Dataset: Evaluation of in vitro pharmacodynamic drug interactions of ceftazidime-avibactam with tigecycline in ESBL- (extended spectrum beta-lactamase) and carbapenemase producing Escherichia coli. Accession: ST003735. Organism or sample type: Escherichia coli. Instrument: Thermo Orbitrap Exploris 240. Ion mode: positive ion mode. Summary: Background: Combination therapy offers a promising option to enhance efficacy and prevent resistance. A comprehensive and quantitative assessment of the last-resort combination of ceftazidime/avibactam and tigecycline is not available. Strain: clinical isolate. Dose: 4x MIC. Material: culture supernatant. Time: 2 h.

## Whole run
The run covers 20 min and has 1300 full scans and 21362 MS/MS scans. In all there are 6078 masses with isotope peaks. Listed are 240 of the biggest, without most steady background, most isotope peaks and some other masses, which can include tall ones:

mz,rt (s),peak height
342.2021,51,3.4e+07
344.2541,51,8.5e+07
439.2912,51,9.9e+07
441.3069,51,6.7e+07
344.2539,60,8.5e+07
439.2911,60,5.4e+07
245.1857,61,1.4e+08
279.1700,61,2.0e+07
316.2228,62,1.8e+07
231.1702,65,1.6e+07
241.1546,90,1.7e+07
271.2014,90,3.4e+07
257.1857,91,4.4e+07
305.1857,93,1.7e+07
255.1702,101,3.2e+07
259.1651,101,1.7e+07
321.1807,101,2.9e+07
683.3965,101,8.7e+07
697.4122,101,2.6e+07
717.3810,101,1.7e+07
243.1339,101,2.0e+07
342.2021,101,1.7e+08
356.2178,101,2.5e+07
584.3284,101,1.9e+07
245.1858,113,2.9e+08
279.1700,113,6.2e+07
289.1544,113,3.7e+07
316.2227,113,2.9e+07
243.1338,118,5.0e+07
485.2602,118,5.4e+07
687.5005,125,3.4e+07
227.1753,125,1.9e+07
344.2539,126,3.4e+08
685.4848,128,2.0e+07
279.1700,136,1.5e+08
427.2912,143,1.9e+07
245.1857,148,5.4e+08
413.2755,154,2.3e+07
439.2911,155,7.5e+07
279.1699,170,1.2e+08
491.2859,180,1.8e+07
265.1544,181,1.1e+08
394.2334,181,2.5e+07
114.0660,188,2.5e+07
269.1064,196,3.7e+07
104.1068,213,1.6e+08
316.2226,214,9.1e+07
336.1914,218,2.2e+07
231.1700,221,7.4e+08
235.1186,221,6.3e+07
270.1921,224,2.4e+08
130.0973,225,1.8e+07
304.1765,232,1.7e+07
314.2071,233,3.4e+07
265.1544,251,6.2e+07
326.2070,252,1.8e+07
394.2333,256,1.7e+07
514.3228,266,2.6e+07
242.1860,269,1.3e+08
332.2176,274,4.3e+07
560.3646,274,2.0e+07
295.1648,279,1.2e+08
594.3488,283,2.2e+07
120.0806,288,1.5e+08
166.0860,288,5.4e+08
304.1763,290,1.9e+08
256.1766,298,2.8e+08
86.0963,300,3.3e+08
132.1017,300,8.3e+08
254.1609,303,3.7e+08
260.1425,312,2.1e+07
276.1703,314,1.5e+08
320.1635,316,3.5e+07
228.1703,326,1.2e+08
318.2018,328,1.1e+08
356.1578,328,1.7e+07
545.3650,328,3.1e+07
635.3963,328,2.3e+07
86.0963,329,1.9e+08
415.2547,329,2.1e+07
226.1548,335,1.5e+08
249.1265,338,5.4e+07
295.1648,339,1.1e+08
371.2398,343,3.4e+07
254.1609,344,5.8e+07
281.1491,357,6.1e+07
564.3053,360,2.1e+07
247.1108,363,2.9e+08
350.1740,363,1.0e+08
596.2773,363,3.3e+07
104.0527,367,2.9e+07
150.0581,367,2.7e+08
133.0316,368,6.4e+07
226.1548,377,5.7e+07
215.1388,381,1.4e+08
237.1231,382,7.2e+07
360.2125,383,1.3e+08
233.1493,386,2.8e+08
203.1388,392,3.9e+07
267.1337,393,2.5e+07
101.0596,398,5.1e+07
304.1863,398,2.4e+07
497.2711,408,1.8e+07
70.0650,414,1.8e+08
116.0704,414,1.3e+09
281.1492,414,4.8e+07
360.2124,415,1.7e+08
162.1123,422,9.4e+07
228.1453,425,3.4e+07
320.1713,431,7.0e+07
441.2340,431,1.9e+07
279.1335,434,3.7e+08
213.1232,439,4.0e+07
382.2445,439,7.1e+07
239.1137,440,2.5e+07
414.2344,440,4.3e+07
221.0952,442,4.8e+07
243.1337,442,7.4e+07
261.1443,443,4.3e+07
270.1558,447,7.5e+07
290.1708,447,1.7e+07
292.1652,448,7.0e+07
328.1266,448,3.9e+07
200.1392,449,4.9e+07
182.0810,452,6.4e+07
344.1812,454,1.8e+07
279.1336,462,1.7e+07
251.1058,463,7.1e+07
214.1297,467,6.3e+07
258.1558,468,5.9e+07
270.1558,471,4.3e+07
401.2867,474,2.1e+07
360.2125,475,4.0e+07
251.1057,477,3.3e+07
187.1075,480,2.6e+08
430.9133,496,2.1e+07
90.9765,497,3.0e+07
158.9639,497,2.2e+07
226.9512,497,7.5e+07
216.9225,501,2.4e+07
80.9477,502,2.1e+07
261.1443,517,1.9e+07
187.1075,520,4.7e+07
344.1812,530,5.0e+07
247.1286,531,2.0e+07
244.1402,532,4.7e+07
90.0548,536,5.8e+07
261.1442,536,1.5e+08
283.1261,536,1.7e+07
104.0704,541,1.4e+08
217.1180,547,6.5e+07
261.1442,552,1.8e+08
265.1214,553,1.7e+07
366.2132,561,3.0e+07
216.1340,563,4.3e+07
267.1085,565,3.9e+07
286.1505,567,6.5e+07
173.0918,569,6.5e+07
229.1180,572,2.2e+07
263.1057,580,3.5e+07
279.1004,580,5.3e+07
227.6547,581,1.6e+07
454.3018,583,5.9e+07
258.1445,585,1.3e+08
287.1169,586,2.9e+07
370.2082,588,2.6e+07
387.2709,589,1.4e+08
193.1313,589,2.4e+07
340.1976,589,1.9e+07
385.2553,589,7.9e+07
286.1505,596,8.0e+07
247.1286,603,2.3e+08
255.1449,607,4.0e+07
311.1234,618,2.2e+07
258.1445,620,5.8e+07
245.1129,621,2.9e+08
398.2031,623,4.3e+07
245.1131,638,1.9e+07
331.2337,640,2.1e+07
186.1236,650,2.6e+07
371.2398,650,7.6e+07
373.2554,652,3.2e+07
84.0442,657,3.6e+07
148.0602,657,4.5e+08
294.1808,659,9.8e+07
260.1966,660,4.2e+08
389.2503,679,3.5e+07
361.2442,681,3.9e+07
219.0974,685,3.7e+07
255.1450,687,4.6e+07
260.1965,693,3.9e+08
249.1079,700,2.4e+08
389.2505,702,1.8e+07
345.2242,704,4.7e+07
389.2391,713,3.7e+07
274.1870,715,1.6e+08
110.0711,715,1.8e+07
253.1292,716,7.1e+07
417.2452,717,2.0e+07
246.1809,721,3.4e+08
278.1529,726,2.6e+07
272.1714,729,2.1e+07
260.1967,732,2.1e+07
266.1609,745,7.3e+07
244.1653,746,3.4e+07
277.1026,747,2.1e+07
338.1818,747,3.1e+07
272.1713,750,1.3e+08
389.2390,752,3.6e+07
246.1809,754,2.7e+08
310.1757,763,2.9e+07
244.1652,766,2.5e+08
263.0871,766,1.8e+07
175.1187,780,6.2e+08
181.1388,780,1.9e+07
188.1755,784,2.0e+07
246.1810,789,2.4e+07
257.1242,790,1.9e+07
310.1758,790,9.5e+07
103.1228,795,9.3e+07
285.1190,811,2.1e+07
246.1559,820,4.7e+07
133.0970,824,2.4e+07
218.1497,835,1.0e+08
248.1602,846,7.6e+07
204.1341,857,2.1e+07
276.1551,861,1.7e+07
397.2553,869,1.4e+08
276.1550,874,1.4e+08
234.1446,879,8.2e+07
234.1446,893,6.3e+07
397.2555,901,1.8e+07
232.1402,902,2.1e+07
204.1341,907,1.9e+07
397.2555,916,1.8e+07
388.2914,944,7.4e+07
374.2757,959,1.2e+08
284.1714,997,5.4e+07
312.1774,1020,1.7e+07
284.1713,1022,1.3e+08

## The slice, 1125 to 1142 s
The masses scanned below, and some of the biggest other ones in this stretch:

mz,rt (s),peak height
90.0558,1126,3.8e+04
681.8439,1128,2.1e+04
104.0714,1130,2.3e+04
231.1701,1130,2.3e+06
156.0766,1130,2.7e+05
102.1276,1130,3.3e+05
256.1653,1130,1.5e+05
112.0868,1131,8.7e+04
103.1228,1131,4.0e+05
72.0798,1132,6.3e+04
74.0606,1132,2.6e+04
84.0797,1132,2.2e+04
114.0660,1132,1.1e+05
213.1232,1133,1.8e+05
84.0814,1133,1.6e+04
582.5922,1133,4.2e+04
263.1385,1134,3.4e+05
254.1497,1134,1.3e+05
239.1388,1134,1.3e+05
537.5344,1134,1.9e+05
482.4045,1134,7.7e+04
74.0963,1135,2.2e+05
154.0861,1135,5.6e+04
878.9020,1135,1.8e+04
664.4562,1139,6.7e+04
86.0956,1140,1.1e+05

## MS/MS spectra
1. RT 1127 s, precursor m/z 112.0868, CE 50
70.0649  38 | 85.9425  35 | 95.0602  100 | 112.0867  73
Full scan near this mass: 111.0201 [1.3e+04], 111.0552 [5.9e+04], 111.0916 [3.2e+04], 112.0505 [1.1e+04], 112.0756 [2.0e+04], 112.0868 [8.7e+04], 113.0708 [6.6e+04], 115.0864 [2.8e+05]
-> Likely formula C5H9N3 ([M+H]+, ion C5H10N3+).
Peak assignments:
m/z 70.0649 C4H8N+
m/z 95.0602 C5H7N2+
m/z 112.0867 C5H10N3+ (precursor)
Ranked candidates for C5H9N3 [M+H]+:
Betazole, NCCc1ccn[nH]1, p=0.34
none of these, p=0.66

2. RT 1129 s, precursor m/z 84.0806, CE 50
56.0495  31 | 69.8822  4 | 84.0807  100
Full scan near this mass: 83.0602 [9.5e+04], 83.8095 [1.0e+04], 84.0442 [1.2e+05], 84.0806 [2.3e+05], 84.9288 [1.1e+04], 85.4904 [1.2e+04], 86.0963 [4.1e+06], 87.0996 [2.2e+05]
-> Ion formula C5H10N+; adduct and structure open. This scan alone may not settle the call.
Peak assignments:
m/z 56.0495 C3H6N+
m/z 84.0807 C5H10N+ (precursor)
Ranked candidates for C5H9N [M+H]+:
Pentanenitrile, CCCCC#N, p=0.13
2-Methylbutyronitrile, CCC(C)C#N, p=0.06
none of these, p=0.81

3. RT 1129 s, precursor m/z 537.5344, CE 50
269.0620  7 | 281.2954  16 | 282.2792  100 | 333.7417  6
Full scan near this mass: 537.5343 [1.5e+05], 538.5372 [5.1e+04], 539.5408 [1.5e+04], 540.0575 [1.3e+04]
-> Likely formula C34H68N2O2 ([M+H]+, ion C34H69N2O2+). Likely class: Fatty Acyls.
Peak assignments:
m/z 281.2954 C18H37N2+
m/z 282.2792 C18H36NO+
Ranked candidates for C34H68N2O2 [M+H]+:
N-[2-(hexadecanoylamino)ethyl]hexadecanamide, CCCCCCCCCCCCCCCC(=O)NCCNC(=O)CCCCCCCCCCCCCCC, p=0.47
2-hexyl-N-[2-(2-hexyldecanoylamino)ethyl]decanamide, CCCCCCCCC(CCCCCC)C(=O)NCCNC(=O)C(CCCCCC)CCCCCCCC, p=0.09
none of these, p=0.44

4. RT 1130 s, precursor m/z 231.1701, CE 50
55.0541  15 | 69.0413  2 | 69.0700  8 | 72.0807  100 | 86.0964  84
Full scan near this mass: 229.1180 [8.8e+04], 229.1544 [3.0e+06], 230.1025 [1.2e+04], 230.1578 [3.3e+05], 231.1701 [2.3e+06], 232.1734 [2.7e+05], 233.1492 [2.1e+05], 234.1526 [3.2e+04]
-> Tentatively ValylIsoleucine, CCC(C)C(NC(=O)C(N)C(C)C)C(=O)O or a related isomer (C11H22N2O3, [M+H]+). Likely class: Carboxylic acids and derivatives.
Peak assignments:
m/z 55.0541 C4H7+
m/z 69.0700 C5H9+
m/z 72.0807 C4H10N+
m/z 86.0964 C5H12N+

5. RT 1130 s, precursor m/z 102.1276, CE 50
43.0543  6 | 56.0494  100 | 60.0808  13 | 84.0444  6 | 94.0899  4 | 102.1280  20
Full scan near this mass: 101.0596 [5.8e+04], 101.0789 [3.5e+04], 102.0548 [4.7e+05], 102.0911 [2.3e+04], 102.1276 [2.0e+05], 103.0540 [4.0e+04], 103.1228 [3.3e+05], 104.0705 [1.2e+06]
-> Likely formula C6H15N ([M+H]+, ion C6H16N+). The spectrum may be mixed.

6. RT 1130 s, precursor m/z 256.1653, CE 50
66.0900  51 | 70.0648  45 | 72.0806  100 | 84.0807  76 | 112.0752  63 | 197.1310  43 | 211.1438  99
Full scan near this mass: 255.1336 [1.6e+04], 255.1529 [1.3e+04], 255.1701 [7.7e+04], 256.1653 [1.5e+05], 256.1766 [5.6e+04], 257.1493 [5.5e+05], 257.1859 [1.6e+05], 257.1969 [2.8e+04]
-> Tentative composition C12H22N3O3+.
Peak assignments:
m/z 70.0648 C4H8N+
m/z 72.0806 C4H10N+
m/z 84.0807 C5H10N+
m/z 112.0752 C6H10NO+
m/z 211.1438 C11H19N2O2+

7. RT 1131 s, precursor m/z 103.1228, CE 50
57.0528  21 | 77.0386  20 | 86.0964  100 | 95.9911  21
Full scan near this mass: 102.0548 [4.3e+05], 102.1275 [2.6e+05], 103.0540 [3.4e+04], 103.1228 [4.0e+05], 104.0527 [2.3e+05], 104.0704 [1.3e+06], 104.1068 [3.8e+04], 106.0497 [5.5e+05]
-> Likely formula C5H14N2 ([M+H]+, ion C5H15N2+). This scan alone may not settle the call.
Peak assignments:
m/z 86.0964 C5H12N+
Ranked candidates for C5H14N2 [M+H]+:
Cadaverine, NCCCCCN, p=0.27
Dimethylaminopropylamine, CN(C)CCCN, p=0.04
N-Isopropylethylenediamine, CC(C)NCCN, p=0.03
none of these, p=0.66

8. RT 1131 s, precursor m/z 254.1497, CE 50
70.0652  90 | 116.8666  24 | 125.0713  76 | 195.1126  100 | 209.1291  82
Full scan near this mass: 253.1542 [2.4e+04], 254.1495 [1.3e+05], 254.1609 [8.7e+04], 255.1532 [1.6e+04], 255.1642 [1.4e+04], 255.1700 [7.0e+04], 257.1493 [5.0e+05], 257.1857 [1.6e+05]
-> Tentative composition C12H20N3O3+.
Peak assignments:
m/z 70.0652 C4H8N+
m/z 125.0713 C6H9N2O+
m/z 195.1126 C10H15N2O2+
m/z 209.1291 C11H17N2O2+

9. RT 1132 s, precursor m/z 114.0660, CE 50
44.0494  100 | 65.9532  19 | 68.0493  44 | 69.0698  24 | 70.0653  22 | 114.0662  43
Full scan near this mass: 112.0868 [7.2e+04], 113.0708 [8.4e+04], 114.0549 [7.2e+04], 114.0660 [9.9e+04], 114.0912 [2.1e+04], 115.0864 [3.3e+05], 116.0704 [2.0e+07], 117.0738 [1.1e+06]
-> Likely formula C4H7N3O ([M+H]+, ion C4H8N3O+).

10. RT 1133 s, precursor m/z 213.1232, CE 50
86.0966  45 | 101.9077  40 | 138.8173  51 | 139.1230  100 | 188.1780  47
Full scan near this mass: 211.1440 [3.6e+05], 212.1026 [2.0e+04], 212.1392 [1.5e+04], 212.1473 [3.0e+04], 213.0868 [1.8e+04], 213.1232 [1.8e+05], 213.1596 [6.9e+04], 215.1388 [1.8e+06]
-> Tentative composition C10H17N2O3+.
Peak assignments:
m/z 86.0966 C5H12N+
m/z 139.1230 C8H15N2+

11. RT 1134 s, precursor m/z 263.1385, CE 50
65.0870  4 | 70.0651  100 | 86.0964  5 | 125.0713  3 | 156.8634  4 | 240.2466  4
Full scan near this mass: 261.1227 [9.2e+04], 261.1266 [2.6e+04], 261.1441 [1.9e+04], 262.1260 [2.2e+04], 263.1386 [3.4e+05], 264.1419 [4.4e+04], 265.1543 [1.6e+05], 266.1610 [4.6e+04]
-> Likely formula C14H18N2O3 ([M+H]+, ion C14H19N2O3+). This scan alone may not settle the call.
Peak assignments:
m/z 70.0651 C4H8N+
m/z 86.0964 C5H12N+
Ranked candidates for C14H18N2O3 [M+H]+:
Prolylyphenylalanine, O=C(O)C(Cc1ccccc1)NC(=O)C1CCCN1, p=0.10
none of these, p=0.90

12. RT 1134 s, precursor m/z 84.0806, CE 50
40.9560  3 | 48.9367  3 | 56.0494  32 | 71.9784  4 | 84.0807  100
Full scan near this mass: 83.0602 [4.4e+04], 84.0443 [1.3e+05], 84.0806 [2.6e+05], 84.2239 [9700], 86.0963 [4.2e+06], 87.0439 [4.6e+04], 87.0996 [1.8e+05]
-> Likely formula C5H9N ([M+H]+, ion C5H10N+).
Peak assignments:
m/z 56.0494 C3H6N+
m/z 84.0807 C5H10N+ (precursor)
Ranked candidates for C5H9N [M+H]+:
2-Methylbutyronitrile, CCC(C)C#N, p=0.14
none of these, p=0.86

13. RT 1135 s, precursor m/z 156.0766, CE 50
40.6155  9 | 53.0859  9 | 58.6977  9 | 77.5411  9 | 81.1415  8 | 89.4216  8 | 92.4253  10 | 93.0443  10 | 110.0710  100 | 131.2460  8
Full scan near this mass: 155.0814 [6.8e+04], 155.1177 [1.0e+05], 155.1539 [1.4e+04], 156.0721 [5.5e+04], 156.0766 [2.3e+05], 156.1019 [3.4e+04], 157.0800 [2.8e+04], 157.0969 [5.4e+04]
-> Tentatively histidine, NC(Cc1c[nH]cn1)C(=O)O or a related isomer (C6H9N3O2, [M+H]+). Likely class: Carboxylic acids and derivatives.
Peak assignments:
m/z 93.0443 C5H5N2+
m/z 110.0710 C5H8N3+
Ranked candidates for C6H9N3O2 [M+H]+:
histidine, NC(Cc1c[nH]cn1)C(=O)O, p=0.40
none of these, p=0.60

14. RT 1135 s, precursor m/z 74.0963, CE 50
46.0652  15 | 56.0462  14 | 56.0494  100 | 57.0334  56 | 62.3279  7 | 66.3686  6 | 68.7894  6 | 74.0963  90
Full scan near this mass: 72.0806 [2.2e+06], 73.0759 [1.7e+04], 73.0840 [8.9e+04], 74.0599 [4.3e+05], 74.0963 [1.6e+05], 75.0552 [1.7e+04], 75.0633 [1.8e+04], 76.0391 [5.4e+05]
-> Ion formula C4H12N+; adduct and structure open. This scan alone may not settle the call. The spectrum may be mixed.

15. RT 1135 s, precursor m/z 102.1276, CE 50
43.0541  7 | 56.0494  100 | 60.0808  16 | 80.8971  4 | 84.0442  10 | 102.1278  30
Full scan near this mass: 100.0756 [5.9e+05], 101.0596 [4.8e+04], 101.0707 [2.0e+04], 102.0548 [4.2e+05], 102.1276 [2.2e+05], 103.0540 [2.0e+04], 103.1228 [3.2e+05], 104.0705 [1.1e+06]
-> Likely formula C6H15N ([M+H]+, ion C6H16N+). The spectrum may be mixed.

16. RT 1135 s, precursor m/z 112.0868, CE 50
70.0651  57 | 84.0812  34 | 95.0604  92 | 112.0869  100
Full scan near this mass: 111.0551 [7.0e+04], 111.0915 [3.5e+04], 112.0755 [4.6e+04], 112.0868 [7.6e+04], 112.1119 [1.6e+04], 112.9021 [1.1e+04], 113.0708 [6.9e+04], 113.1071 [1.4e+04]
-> Likely formula C5H9N3 ([M+H]+, ion C5H10N3+).
Peak assignments:
m/z 70.0651 C4H8N+
m/z 95.0604 C5H7N2+
m/z 112.0869 C5H10N3+ (precursor)
Ranked candidates for C5H9N3 [M+H]+:
Betazole, NCCc1ccn[nH]1, p=0.14
none of these, p=0.86

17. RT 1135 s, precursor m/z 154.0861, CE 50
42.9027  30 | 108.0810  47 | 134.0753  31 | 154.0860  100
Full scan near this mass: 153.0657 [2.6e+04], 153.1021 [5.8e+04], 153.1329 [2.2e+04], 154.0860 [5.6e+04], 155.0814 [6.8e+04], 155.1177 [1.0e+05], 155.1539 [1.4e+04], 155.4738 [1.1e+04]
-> Likely formula C8H11NO2 ([M+H]+, ion C8H12NO2+).

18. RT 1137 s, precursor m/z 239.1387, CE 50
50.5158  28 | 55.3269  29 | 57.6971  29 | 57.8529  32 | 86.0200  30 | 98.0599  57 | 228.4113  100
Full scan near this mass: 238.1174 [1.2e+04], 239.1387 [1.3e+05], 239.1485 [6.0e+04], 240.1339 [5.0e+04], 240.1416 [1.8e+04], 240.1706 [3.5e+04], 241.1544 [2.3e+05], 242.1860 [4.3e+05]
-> Ion formula C12H19N2O3+; adduct and structure open. This scan alone may not settle the call. Some main peaks are unassigned, so the spectrum may be mixed.

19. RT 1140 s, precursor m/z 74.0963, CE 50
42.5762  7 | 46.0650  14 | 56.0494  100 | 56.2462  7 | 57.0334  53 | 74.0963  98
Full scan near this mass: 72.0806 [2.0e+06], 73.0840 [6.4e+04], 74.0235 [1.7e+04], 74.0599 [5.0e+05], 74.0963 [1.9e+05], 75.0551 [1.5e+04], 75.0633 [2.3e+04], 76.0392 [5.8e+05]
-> Likely formula C4H11N ([M+H]+, ion C4H12N+). The spectrum may be mixed.

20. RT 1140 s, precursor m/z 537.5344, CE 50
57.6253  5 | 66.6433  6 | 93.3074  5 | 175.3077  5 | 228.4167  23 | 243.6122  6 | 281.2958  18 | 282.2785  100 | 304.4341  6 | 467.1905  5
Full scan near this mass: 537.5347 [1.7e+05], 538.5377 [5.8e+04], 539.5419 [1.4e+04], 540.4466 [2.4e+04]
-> Likely formula C34H68N2O2 ([M+H]+, ion C34H69N2O2+).
Peak assignments:
m/z 281.2958 C18H37N2+
m/z 282.2785 C18H36NO+
Ranked candidates for C34H68N2O2 [M+H]+:
N-[2-(hexadecanoylamino)ethyl]hexadecanamide, CCCCCCCCCCCCCCCC(=O)NCCNC(=O)CCCCCCCCCCCCCCC, p=0.47
2-hexyl-N-[2-(2-hexyldecanoylamino)ethyl]decanamide, CCCCCCCCC(CCCCCC)C(=O)NCCNC(=O)C(CCCCCC)CCCCCCCC, p=0.08
none of these, p=0.45

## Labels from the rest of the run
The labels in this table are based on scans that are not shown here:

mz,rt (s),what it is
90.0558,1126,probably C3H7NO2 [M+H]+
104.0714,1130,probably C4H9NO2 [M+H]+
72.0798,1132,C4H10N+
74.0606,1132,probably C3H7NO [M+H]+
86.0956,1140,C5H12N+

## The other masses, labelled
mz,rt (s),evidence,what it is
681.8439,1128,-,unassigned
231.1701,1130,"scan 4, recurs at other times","tentatively ValylIsoleucine or an isomer, C11H22N2O3 [M+H]+ (perhaps background, or a peak's tail)"
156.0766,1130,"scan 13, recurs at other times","tentatively histidine or an isomer, C6H9N3O2 [M+H]+ (perhaps background, or a peak's tail)"
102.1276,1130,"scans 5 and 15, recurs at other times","probably C6H15N [M+H]+ (the spectrum may be mixed) (perhaps background, or a peak's tail)"
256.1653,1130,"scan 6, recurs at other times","tentatively C12H22N3O3+ (perhaps background, or a peak's tail)"
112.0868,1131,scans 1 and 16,probably C5H9N3 [M+H]+
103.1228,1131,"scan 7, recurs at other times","probably C5H14N2 [M+H]+ (perhaps background, or a peak's tail)"
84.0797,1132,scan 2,probably C5H10N+
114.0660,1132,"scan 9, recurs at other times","probably C4H7N3O [M+H]+ (perhaps background, or a peak's tail)"
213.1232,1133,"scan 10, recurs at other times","tentatively C10H17N2O3+ (perhaps background, or a peak's tail)"
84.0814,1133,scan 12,probably C5H9N [M+H]+
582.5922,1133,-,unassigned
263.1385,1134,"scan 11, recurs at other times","probably C14H18N2O3 [M+H]+ (perhaps background, or a peak's tail)"
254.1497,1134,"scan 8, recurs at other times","tentatively C12H20N3O3+ (perhaps background, or a peak's tail)"
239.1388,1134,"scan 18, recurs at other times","probably C12H19N2O3+ (the spectrum may be mixed) (perhaps background, or a peak's tail)"
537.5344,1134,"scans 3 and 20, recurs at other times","probably C34H68N2O2 [M+H]+ (perhaps background, or a peak's tail)"
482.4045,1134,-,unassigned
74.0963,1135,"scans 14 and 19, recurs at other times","probably C4H11N [M+H]+ (the spectrum may be mixed) (perhaps background, or a peak's tail)"
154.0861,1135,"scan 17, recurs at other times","probably C8H11NO2 [M+H]+ (perhaps background, or a peak's tail)"
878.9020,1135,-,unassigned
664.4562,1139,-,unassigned